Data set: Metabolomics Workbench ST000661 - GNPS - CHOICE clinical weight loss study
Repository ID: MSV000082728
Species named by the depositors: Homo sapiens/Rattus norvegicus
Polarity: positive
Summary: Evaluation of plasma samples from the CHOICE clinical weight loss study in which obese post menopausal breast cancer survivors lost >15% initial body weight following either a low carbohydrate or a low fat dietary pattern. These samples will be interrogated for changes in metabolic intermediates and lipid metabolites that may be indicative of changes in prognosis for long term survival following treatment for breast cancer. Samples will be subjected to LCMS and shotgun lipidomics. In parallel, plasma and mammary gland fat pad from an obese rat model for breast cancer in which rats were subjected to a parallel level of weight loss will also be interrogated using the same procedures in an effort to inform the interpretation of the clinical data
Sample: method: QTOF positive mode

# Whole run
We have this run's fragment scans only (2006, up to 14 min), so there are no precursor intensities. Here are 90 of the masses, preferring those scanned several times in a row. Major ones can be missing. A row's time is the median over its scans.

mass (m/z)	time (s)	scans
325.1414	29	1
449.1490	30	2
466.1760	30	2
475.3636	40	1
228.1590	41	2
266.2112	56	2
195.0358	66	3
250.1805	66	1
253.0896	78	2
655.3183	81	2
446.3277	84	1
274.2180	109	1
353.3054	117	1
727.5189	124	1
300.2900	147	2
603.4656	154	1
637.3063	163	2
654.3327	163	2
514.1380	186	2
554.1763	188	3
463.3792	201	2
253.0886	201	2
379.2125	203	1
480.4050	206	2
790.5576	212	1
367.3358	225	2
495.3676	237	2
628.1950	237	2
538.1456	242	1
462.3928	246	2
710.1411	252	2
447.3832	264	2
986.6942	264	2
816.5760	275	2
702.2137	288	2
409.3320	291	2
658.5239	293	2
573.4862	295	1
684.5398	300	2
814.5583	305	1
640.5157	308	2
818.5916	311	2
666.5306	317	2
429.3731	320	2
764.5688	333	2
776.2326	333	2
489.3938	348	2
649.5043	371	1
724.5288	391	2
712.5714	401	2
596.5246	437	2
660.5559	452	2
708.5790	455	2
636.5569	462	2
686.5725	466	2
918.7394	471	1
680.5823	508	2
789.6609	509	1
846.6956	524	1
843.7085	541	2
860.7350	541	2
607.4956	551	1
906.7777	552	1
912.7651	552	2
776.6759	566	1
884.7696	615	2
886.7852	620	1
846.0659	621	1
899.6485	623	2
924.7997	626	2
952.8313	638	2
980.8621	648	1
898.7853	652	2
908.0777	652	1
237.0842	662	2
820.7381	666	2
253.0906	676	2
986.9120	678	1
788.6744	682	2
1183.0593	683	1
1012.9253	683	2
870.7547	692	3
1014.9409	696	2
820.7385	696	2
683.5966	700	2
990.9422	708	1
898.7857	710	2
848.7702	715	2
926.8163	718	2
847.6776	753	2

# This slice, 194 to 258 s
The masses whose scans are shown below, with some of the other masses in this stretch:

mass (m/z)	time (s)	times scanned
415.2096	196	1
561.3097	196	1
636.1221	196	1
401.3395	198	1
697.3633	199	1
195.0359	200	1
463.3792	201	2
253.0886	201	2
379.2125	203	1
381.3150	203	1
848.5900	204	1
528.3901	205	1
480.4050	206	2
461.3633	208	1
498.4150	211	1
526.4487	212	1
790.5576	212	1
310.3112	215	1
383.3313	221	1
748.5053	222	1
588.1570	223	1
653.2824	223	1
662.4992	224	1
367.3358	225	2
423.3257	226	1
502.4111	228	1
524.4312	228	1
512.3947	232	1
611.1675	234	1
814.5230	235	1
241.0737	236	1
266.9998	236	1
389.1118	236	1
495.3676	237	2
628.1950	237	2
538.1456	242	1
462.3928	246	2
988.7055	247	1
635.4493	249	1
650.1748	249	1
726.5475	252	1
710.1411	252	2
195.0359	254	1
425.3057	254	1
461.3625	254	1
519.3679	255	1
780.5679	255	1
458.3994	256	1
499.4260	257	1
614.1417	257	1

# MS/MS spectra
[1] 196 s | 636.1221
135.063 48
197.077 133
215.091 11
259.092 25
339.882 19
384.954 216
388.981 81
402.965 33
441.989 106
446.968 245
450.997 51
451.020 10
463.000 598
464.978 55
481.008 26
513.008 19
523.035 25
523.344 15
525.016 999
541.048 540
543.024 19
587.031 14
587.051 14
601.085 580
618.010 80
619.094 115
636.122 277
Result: Mass differences fit H2O + NH3 to 601.085.

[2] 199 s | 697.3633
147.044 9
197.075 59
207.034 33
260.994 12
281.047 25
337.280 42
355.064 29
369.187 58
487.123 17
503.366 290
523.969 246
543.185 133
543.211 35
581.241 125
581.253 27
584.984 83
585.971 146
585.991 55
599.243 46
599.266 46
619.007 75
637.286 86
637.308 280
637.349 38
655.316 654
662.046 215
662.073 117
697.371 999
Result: Mass differences fit C3H6 to 655.316.

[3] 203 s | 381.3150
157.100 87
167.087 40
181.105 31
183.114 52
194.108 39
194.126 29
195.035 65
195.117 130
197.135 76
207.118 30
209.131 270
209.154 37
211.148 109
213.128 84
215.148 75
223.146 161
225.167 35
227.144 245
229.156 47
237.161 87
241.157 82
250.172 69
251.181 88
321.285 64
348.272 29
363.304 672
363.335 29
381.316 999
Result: Mass differences fit H2O to 363.304. Small ions: 167.087 C13H11+.

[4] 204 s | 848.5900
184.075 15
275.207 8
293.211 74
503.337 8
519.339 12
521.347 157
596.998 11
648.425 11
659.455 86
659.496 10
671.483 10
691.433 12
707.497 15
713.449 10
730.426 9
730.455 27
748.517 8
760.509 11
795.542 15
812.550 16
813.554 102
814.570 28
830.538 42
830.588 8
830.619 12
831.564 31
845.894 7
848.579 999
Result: Mass differences fit NH3 to 831.564, H2O + NH3 to 813.554.

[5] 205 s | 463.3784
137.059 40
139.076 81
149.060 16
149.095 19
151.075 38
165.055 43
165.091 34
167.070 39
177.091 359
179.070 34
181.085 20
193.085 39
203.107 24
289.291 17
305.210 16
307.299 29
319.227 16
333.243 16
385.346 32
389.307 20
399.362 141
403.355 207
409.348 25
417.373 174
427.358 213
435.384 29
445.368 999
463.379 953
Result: C29H51O4+; most likely C29H50O4 as [M+H]+. No structure assigned.
Assigned peaks:
  137.059 C8H9O2+
  139.076 C8H11O2+
  165.055 C9H9O3+
  177.091 C11H13O2+
  399.362 C28H47O+ loss of CH2O2 + H2O
  417.373 C28H49O2+ loss of CH2O2
  427.358 C29H47O2+ loss of 2 H2O
  445.368 C29H49O3+ loss of H2O
  463.379 C29H51O4+ precursor
Candidates for C29H50O4 [M+H]+, with the chance of each:
  CC1=C(C)C(=O)C2(CCC(C)(O)CCCC(C)CCCC(C)CCCC(C)C)OC2(C)C1=O: 12%
  Alpha-Tocospiro A, CC(=O)C1(O)C(C)=C(C)C(=O)C12CCC(C)(CCCC(C)CCCC(C)CCCC(C)C)O2: 11%
  CC1=C(CCC(C)(O)CCCC(C)CCCC(C)CCCC(C)C)C(=O)C2(C)OC2(C)C1=O: 11%
  CC(=O)C12OC(C)(CCCC(C)CCCC(C)CCCC(C)C)CCC1(O)C(=O)C(C)=C2C: 5%
  CC1=C2CCC(C)(CCCC(C)CCCC(C)CCCC(C)C)OC23OC3(C)C(C)(O)C1=O: 3%
  something else: 58%

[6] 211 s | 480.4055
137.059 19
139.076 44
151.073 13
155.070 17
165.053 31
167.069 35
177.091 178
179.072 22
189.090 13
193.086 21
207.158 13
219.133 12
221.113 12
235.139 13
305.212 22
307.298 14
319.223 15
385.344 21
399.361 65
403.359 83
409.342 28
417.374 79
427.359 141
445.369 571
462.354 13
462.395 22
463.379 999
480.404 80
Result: Ion formula C29H54NO4+; adduct and structure open.
Assigned peaks:
  139.076 C8H11O2+
  177.091 C11H13O2+
  403.359 C27H47O2+ loss of C2H7NO2
  417.374 C28H49O2+ loss of CH5NO2
  427.359 C29H47O2+ loss of 2 H2O + NH3
  445.369 C29H49O3+ loss of H2O + NH3
  463.379 C29H51O4+ loss of NH3
  480.404 C29H54NO4+ precursor

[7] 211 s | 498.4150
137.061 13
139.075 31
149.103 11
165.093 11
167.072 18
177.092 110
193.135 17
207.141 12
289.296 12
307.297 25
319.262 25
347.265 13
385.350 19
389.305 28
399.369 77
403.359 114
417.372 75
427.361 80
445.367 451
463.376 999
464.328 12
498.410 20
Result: Ion formula probably C29H56NO5+. This ion alone may not settle the call.

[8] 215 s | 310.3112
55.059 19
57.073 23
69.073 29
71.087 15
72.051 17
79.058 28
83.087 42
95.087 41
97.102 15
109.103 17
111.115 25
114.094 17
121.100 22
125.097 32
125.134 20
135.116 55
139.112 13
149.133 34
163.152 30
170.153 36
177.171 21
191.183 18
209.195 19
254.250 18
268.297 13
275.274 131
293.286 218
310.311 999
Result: Ion formula C20H40NO+; adduct and structure open.
Assigned peaks:
  83.087 C6H11+
  97.102 C7H13+
  125.097 C8H13O+
  135.116 C10H15+
  139.112 C9H15O+
  149.133 C11H17+
  275.274 C20H35+ loss of H2O + NH3
  293.286 C20H37O+ loss of NH3
  310.311 C20H40NO+ precursor

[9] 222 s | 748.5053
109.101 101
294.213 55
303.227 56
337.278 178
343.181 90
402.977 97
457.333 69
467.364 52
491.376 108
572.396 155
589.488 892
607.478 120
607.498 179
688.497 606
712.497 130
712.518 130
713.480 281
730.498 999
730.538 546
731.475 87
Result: Mass differences fit H2O to 730.498. Small ions: 109.101 C8H13+.

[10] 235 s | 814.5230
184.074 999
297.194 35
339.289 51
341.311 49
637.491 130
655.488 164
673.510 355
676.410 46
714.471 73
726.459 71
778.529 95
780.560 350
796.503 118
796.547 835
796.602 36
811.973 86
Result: Ion formula probably C43H77NO11P+.

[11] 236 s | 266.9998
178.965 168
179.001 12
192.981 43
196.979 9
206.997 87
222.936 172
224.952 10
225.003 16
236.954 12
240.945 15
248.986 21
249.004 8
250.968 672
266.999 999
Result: Likely inorganic or metal-containing ion.

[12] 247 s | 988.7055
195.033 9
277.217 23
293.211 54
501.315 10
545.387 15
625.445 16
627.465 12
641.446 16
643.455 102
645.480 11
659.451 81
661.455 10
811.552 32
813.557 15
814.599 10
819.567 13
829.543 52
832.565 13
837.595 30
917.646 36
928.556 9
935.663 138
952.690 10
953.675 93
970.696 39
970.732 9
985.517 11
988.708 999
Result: Mass differences fit H2O to 970.696, H2O + NH3 to 953.675.

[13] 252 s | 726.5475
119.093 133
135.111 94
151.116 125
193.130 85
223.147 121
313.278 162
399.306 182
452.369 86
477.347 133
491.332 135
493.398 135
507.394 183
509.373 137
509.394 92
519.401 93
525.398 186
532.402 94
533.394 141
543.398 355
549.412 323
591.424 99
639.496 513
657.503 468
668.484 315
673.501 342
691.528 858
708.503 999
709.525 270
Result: Mass differences fit NH3 to 709.525.

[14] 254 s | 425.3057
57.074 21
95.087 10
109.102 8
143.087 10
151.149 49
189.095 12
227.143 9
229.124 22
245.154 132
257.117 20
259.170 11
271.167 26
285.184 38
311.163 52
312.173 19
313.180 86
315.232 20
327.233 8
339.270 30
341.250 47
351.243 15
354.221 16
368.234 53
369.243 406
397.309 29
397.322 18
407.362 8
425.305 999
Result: Ion formula probably C28H41O3+.
Assigned peaks:
  151.149 C11H19+
  229.124 C15H17O2+
  245.154 C16H21O2+
  257.117 C16H17O3+
  313.180 C20H25O3+
  315.232 C21H31O2+
  339.270 C24H35O+ loss of C4H6O2
  341.250 C23H33O2+ loss of C5H8O
  368.234 C24H32O3+•
  369.243 C24H33O3+ loss of C4H8
  425.305 C28H41O3+ precursor

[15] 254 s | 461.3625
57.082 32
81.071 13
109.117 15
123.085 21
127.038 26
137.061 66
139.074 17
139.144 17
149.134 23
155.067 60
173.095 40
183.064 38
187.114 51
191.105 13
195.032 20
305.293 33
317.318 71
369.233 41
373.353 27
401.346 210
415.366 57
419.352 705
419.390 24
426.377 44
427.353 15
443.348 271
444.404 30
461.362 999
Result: Ion formula probably C29H49O4+. This scan alone may not settle the call.
Assigned peaks:
  137.061 C8H9O2+
  419.352 C27H47O3+ loss of C2H2O
  461.362 C29H49O4+ precursor

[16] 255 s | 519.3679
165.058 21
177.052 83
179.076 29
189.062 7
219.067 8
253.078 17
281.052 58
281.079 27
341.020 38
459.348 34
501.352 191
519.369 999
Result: Ion formula probably C29H52NaO6+. This scan alone may not settle the call.

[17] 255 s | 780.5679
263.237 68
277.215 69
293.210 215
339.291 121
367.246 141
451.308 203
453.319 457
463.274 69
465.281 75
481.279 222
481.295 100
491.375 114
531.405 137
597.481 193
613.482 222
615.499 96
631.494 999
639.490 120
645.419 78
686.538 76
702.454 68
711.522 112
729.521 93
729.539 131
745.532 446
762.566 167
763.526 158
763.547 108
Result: Mass differences fit NH3 to 763.547, H2O + NH3 to 745.532.

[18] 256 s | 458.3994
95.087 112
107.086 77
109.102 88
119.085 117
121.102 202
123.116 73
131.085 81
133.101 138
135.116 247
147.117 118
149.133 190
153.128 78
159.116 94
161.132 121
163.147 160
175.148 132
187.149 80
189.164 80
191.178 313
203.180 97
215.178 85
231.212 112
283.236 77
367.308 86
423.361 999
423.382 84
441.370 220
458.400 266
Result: Ion formula C30H52NO2+; adduct and structure open. This scan alone may not settle the call.

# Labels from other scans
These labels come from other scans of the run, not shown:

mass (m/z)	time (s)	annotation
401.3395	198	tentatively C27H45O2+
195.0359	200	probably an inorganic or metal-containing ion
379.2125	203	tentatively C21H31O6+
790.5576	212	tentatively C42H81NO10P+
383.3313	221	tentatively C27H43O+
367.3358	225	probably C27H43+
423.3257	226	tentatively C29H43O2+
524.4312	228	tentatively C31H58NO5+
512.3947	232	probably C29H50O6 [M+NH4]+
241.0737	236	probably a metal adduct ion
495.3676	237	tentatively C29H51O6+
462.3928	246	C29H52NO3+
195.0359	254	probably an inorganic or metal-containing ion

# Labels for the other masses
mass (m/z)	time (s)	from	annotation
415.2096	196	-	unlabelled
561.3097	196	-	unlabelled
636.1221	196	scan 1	unlabelled
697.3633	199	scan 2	unlabelled
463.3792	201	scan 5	probably C29H50O4 [M+H]+
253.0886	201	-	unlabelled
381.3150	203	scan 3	unlabelled
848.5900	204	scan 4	unlabelled
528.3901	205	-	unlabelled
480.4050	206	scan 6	C29H54NO4+
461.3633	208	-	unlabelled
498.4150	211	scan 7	tentatively C29H56NO5+
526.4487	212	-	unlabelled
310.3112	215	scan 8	C20H40NO+
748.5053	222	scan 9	unlabelled
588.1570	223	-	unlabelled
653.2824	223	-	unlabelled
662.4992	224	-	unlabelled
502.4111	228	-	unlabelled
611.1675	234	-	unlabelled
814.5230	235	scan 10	tentatively C43H77NO11P+
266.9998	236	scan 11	probably an inorganic or metal-containing ion
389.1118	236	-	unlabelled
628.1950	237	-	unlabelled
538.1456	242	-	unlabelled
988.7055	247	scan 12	unlabelled
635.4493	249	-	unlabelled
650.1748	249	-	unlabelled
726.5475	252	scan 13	unlabelled
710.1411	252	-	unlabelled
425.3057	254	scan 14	tentatively C28H41O3+
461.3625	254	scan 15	tentatively C29H49O4+
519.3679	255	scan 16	tentatively C29H52NaO6+
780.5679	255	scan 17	unlabelled
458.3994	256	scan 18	probably C30H52NO2+
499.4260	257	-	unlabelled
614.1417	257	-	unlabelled